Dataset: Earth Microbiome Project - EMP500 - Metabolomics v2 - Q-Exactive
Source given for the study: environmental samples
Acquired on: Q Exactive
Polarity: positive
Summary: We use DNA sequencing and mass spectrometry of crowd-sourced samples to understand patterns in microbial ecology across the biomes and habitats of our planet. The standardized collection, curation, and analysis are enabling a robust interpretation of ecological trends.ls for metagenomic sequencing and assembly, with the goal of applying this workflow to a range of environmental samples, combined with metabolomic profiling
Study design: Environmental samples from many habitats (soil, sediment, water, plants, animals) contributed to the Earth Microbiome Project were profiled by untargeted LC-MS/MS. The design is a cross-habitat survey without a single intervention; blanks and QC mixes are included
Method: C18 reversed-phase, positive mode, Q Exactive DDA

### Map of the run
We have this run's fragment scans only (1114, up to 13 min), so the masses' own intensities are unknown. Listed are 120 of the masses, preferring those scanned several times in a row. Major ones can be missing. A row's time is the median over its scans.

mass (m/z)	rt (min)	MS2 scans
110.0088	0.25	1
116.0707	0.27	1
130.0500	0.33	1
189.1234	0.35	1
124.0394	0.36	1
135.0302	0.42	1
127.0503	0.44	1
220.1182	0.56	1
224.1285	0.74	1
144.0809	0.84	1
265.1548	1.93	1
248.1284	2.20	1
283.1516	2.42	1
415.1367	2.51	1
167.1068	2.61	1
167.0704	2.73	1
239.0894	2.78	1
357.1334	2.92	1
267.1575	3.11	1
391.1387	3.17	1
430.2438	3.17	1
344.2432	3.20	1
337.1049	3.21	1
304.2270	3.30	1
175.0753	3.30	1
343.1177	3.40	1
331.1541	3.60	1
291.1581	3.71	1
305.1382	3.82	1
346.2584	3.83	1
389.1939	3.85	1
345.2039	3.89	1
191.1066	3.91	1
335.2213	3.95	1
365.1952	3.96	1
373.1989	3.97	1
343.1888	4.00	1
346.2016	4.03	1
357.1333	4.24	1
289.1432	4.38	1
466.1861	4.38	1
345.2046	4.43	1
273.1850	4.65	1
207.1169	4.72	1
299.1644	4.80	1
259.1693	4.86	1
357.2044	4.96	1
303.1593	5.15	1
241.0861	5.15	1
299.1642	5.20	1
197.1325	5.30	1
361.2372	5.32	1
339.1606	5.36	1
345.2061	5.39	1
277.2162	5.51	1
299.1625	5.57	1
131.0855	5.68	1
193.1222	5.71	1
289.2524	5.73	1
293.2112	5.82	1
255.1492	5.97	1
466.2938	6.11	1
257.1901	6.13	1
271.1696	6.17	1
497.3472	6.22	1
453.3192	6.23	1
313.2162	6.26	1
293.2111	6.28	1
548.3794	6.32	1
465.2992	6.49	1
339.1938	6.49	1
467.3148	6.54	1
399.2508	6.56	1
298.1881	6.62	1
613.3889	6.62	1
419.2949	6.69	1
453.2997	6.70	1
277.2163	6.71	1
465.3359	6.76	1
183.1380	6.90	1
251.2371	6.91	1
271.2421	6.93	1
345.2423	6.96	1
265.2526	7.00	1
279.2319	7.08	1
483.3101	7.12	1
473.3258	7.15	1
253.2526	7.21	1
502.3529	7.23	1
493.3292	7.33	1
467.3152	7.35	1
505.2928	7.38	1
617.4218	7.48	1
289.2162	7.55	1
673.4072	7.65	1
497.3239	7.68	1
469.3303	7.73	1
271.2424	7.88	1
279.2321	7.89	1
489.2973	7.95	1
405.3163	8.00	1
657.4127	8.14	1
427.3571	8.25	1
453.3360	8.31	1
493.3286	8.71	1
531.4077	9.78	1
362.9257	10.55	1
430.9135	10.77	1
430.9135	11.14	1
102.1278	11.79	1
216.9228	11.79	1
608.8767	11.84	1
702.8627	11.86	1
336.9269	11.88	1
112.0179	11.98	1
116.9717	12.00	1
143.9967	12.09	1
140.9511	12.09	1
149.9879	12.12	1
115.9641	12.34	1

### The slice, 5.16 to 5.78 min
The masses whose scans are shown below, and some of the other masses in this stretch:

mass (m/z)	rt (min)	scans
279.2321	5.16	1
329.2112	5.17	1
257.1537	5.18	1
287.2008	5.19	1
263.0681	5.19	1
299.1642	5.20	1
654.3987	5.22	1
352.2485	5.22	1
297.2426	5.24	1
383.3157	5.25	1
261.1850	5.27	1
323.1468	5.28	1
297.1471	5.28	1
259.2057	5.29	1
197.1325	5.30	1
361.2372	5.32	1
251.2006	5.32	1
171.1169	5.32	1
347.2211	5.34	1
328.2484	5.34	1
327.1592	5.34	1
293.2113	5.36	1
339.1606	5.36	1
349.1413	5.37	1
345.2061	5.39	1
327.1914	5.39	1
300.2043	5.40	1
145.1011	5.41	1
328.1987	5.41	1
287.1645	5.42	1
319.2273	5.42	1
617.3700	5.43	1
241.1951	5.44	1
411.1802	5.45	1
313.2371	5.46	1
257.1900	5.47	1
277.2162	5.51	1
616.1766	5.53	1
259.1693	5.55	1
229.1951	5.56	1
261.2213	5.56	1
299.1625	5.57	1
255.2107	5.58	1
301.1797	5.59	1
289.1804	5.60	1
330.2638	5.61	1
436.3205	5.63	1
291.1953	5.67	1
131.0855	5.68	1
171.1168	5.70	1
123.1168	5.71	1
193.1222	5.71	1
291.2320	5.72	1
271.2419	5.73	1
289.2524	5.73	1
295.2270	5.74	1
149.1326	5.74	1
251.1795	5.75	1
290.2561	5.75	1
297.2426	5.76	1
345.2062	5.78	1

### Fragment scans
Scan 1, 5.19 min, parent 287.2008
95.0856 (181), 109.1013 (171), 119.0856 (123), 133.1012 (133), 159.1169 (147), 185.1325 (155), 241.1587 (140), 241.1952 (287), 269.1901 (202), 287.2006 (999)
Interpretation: Ion formula C19H27O2+; adduct and structure open.
Assigned peaks:
  287.2006 C19H27O2+ precursor
  269.1901 C19H25O+
  241.1952 C18H25+
  241.1587 C17H21O+
  185.1325 C14H17+
  119.0856 C9H11+
  109.1013 C8H13+
  95.0856 C7H11+

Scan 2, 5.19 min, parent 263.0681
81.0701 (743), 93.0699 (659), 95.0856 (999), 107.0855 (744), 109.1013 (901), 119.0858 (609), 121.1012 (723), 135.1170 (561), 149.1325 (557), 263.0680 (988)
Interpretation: Tentative composition C15H12NaO3+. Another ion of the same compound would help confirm this.

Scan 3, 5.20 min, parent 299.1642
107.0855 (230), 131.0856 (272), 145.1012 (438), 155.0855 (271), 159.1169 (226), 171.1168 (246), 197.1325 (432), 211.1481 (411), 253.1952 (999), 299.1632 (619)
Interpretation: Ion formula C19H23O3+; adduct and structure open.
Assigned peaks:
  299.1632 C19H23O3+ precursor
  211.1481 C16H19+
  197.1325 C15H17+
  155.0855 C12H11+
  107.0855 C8H11+

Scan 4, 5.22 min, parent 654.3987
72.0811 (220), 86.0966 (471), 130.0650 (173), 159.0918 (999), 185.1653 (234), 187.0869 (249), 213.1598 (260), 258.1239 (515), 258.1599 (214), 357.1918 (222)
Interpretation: By mass alone: 159.0918 C10H11N2+, 130.0650 C9H8N+, 86.0966 C5H12N+, 72.0811 C4H10N+. No confident formula. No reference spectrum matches.

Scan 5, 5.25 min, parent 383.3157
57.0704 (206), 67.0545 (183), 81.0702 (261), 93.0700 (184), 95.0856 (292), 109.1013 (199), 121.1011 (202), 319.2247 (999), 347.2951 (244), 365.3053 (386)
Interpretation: Ion C23H43O4+, likely [M+H]+ of C23H42O4; structure open.
Assigned peaks:
  365.3053 C23H41O3+
  347.2951 C23H39O2+
  109.1013 C8H13+
  95.0856 C7H11+
  93.0700 C7H9+
  81.0702 C6H9+
  67.0545 C5H7+
  57.0704 C4H9+

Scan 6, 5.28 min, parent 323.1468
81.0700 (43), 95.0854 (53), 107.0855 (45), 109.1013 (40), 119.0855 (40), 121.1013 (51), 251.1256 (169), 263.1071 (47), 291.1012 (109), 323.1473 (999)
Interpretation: Tentative composition C15H24NaO6+.
Assigned peaks:
  323.1473 C15H24NaO6+ precursor
  251.1256 C12H20NaO4+
  119.0855 C9H11+
  109.1013 C8H13+
  107.0855 C8H11+
  95.0854 C7H11+
  81.0700 C6H9+

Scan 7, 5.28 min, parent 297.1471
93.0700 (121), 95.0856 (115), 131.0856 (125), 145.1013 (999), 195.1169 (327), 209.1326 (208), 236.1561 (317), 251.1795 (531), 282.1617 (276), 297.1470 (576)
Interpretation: Tentative composition C19H21O3+.
Assigned peaks:
  297.1470 C19H21O3+ precursor
  236.1561 C18H20+•
  209.1326 C16H17+
  195.1169 C15H15+
  95.0856 C7H11+
  93.0700 C7H9+

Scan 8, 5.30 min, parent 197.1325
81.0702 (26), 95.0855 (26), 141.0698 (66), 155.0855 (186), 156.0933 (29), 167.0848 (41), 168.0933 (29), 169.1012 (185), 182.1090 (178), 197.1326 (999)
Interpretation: Ion formula C15H17+; adduct and structure open.
Assigned peaks:
  197.1326 C15H17+ precursor
  182.1090 C14H14+•
  169.1012 C13H13+
  168.0933 C13H12+•
  167.0848 C13H11+
  156.0933 C12H12+•
  155.0855 C12H11+
  141.0698 C11H9+
  95.0855 C7H11+
  81.0702 C6H9+

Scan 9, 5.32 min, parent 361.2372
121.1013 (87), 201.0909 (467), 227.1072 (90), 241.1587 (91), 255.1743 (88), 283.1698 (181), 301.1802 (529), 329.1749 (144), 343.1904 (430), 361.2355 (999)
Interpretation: Ion formula C22H33O4+; adduct and structure open. This scan alone may not settle the call.
Assigned peaks:
  361.2355 C22H33O4+ precursor
  301.1802 C19H25O3+
  283.1698 C19H23O2+
  255.1743 C18H23O+
  241.1587 C17H21O+
  201.0909 C13H13O2+

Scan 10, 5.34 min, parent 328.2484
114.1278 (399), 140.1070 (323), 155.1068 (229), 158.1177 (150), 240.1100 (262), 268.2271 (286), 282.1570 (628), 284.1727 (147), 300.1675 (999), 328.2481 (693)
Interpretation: Tentative composition C18H34NO4+.

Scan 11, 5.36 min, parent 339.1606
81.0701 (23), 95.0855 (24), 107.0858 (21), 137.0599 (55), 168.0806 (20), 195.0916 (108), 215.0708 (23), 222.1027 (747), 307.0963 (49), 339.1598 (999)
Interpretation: Tentatively 2,5-bis(3-indolylmethyl)pyrazine, c1ccc2c(Cc3cnc(Cc4c[nH]c5ccccc45)cn3)c[nH]c2c1 or a related isomer (C22H18N4, [M+H]+).
Assigned peaks:
  339.1598 C22H19N4+ precursor
  222.1027 C14H12N3+
  195.0916 C13H11N2+
Chance of each structure for C22H18N4 [M+H]+:
  0.45 2,5-bis(3-indolylmethyl)pyrazine, c1ccc2c(Cc3cnc(Cc4c[nH]c5ccccc45)cn3)c[nH]c2c1
  0.55 not listed

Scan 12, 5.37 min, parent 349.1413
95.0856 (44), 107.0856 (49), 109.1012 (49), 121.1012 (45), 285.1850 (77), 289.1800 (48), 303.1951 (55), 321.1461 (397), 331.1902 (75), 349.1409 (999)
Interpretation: Tentative composition C20H22NaO4+. This scan alone may not settle the call.
Assigned peaks:
  349.1409 C20H22NaO4+ precursor
  321.1461 C19H22NaO3+
  109.1012 C8H13+
  107.0856 C8H11+
  95.0856 C7H11+

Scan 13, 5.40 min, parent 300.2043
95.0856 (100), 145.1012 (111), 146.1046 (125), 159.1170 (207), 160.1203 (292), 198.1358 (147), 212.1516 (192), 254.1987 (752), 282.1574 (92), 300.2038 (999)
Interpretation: Ion formula C20H27O2+; adduct and structure open. What was isolated is the M+1 isotope of that ion.

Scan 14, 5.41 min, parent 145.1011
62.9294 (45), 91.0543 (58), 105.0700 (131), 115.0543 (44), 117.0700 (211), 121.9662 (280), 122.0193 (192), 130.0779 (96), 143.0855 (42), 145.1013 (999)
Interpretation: Ion formula C11H13+; adduct and structure open. This scan alone may not settle the call.

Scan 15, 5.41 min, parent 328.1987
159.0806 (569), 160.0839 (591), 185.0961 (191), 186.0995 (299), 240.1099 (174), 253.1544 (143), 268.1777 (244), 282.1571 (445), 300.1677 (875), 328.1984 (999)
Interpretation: Losses from the precursor: C2H4 to 300.1677, C2H6O to 282.1571, C2H4O2 to 268.1777. No confident formula. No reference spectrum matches.

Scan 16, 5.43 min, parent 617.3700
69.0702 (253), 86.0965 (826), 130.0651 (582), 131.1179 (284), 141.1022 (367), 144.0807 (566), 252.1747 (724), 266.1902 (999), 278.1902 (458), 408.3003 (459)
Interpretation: By mass alone: 144.0807 C10H10N+, 141.1022 C7H13N2O+, 131.1179 C6H15N2O+, 130.0651 C9H8N+, 86.0965 C5H12N+, 69.0702 C5H9+. Candidate ion formulas, none certain: C36H49N4O5+, score 0.16. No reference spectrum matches.

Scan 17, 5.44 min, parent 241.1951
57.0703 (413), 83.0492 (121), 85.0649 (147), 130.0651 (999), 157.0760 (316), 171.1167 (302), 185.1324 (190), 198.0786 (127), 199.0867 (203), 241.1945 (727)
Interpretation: Tentative composition C18H25+.

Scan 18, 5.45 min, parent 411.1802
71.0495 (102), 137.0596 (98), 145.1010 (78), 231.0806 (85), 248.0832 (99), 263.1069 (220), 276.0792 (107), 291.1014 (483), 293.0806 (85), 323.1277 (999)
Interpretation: Ion formula C24H27O6+; adduct and structure open.
Assigned peaks:
  323.1277 C20H19O4+
  293.0806 C18H13O4+
  291.1014 C19H15O3+
  276.0792 C18H12O3+•
  263.1069 C18H15O2+
  231.0806 C17H11O+
  137.0596 C8H9O2+
  71.0495 C4H7O+

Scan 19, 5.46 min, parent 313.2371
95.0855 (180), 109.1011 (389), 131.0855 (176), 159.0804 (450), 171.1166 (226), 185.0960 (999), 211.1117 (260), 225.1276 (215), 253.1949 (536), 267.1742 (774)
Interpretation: Ion C18H33O4+, likely [M+H]+ of C18H32O4; structure open. This scan alone may not settle the call.
Assigned peaks:
  159.0804 C11H11O+
  109.1011 C8H13+
  95.0855 C7H11+

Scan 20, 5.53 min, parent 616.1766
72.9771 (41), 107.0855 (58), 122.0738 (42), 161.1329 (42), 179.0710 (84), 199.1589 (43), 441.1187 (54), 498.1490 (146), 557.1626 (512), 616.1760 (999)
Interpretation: By mass alone: 161.1329 C12H17+, 107.0855 C8H11+. Candidate ion formulas, none certain: C24H36NNaO14P+, score 0.42. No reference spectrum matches.

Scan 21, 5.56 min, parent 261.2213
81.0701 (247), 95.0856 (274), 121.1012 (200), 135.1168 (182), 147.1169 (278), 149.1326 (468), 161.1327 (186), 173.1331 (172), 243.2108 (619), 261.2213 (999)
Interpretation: A weak lead: FA 18:3, C18H30O2, [M+H-H2O]+.
Assigned peaks:
  261.2213 C18H29O+ precursor
  243.2108 C18H27+
  161.1327 C12H17+
  149.1326 C11H17+
  95.0856 C7H11+
  81.0701 C6H9+

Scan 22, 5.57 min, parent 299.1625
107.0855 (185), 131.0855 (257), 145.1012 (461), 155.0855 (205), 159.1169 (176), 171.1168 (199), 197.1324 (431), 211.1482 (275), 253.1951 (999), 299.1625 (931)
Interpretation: By mass alone: 155.0855 C12H11+, 107.0855 C8H11+. No confident formula. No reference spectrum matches.

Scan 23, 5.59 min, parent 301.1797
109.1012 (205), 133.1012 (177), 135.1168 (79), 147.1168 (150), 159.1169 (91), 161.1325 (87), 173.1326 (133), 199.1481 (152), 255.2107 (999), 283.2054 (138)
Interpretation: Ion formula C19H25O3+; adduct and structure open.

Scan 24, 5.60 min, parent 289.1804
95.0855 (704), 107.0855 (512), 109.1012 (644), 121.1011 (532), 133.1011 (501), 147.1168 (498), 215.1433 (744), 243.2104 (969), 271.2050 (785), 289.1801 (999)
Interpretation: Ion formula C18H25O3+; adduct and structure open.
Assigned peaks:
  289.1801 C18H25O3+ precursor
  215.1433 C15H19O+
  109.1012 C8H13+
  107.0855 C8H11+
  95.0855 C7H11+

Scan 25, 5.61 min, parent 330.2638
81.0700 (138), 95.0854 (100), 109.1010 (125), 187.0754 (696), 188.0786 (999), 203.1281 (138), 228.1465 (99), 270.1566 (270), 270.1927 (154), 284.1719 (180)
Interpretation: Tentative composition C18H36NO4+. Some main peaks are unassigned, so the spectrum may be mixed.

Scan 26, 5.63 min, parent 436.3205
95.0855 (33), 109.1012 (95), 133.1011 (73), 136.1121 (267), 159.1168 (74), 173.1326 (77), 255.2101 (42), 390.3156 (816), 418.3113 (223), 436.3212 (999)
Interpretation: Ion formula C29H42NO2+; adduct and structure open.
Assigned peaks:
  436.3212 C29H42NO2+ precursor
  418.3113 C29H40NO+
  390.3156 C28H40N+
  255.2101 C19H27+
  136.1121 C9H14N+
  109.1012 C8H13+

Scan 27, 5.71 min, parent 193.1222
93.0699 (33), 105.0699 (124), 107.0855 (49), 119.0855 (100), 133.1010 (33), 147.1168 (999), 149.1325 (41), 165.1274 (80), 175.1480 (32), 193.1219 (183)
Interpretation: Ion formula C12H17O2+; adduct and structure open. This scan alone may not settle the call.
Assigned peaks:
  193.1219 C12H17O2+ precursor
  165.1274 C11H17O+
  149.1325 C11H17+
  119.0855 C9H11+
  107.0855 C8H11+
  105.0699 C8H9+

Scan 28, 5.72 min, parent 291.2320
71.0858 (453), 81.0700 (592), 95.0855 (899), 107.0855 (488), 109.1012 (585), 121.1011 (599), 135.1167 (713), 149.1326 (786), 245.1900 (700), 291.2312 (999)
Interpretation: Ion formula C19H31O2+; adduct and structure open.
Assigned peaks:
  291.2312 C19H31O2+ precursor
  245.1900 C17H25O+
  149.1326 C11H17+
  109.1012 C8H13+
  107.0855 C8H11+
  95.0855 C7H11+
  81.0700 C6H9+
  71.0858 C5H11+

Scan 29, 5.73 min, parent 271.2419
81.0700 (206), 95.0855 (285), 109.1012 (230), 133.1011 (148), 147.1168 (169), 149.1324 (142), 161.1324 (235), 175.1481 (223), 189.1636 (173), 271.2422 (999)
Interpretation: Ion formula C20H31+; adduct and structure open.
Assigned peaks:
  271.2422 C20H31+ precursor
  189.1636 C14H21+
  175.1481 C13H19+
  161.1324 C12H17+
  149.1324 C11H17+
  109.1012 C8H13+
  95.0855 C7H11+
  81.0700 C6H9+

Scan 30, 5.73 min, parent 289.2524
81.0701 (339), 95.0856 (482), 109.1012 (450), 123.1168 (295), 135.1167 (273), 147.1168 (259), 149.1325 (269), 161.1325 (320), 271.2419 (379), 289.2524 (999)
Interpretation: Ion formula C20H33O+; adduct and structure open.
Assigned peaks:
  289.2524 C20H33O+ precursor
  271.2419 C20H31+
  161.1325 C12H17+
  149.1325 C11H17+
  123.1168 C9H15+
  109.1012 C8H13+
  95.0856 C7H11+
  81.0701 C6H9+

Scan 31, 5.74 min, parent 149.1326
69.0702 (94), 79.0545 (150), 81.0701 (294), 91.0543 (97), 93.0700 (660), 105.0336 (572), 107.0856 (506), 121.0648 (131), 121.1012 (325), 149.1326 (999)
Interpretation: Ion formula C11H17+; adduct and structure open.
Assigned peaks:
  149.1326 C11H17+ precursor
  107.0856 C8H11+
  93.0700 C7H9+
  91.0543 C7H7+
  81.0701 C6H9+
  79.0545 C6H7+
  69.0702 C5H9+

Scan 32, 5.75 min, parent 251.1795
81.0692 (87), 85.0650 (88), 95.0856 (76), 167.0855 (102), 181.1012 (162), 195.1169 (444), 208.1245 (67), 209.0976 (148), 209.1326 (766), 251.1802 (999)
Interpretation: Ion formula C19H23+; adduct and structure open.
Assigned peaks:
  251.1802 C19H23+ precursor
  209.1326 C16H17+
  195.1169 C15H15+
  181.1012 C14H13+
  167.0855 C13H11+
  95.0856 C7H11+
  81.0692 C6H9+

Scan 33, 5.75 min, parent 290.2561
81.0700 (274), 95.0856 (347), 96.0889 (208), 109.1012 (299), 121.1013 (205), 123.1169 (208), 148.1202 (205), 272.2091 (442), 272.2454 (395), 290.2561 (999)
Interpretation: Ion formula C20H33O+; adduct and structure open. What was isolated is the M+1 isotope of that ion.

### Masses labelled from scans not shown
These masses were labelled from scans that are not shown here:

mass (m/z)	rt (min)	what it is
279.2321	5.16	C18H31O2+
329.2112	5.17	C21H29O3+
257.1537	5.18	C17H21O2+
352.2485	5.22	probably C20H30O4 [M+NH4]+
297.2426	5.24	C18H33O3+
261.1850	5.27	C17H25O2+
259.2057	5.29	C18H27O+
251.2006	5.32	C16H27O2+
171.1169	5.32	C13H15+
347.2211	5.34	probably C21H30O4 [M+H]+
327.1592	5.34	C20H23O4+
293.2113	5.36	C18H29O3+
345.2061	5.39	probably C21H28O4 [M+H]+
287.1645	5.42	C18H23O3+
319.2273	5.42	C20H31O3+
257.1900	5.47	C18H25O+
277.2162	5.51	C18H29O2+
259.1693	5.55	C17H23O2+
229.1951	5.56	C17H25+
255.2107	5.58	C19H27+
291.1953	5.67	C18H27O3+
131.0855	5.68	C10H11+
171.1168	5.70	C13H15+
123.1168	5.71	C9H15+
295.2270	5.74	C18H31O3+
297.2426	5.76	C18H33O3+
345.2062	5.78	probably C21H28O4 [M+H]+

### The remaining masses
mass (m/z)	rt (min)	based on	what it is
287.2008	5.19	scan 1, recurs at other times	C19H27O2+ (perhaps background, or a peak's tail)
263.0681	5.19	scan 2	tentatively C15H12NaO3+
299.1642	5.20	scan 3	C19H23O3+
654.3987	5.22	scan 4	unknown
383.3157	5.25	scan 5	probably C23H42O4 [M+H]+
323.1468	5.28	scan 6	tentatively C15H24NaO6+
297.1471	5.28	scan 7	tentatively C19H21O3+
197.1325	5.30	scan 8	C15H17+
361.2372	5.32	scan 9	probably C22H33O4+
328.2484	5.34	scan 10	tentatively C18H34NO4+
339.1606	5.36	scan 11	tentatively 2,5-bis(3-indolylmethyl)pyrazine or an isomer, C22H18N4 [M+H]+
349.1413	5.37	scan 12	tentatively C20H22NaO4+
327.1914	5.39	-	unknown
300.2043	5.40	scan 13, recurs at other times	perhaps an isotope peak of C20H27O2+ (perhaps background, or a peak's tail)
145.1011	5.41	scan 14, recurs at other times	probably C11H13+ (perhaps background, or a peak's tail)
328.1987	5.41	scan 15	unknown
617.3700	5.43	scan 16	unknown
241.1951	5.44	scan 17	tentatively C18H25+
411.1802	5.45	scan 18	C24H27O6+
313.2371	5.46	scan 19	probably C18H32O4 [M+H]+
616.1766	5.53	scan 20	unknown
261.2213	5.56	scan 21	tentatively FA 18:3, C18H30O2 [M+H-H2O]+
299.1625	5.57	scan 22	unknown
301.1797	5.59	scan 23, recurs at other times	probably C19H25O3+ (perhaps background, or a peak's tail)
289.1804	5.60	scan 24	C18H25O3+
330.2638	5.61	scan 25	tentatively C18H36NO4+ (the spectrum may be mixed)
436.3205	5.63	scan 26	C29H42NO2+
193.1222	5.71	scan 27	probably C12H17O2+
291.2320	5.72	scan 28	C19H31O2+
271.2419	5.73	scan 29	C20H31+
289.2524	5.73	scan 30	C20H33O+
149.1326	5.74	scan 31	C11H17+
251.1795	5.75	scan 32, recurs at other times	C19H23+ (perhaps background, or a peak's tail)
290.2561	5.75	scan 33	perhaps an isotope peak of C20H33O+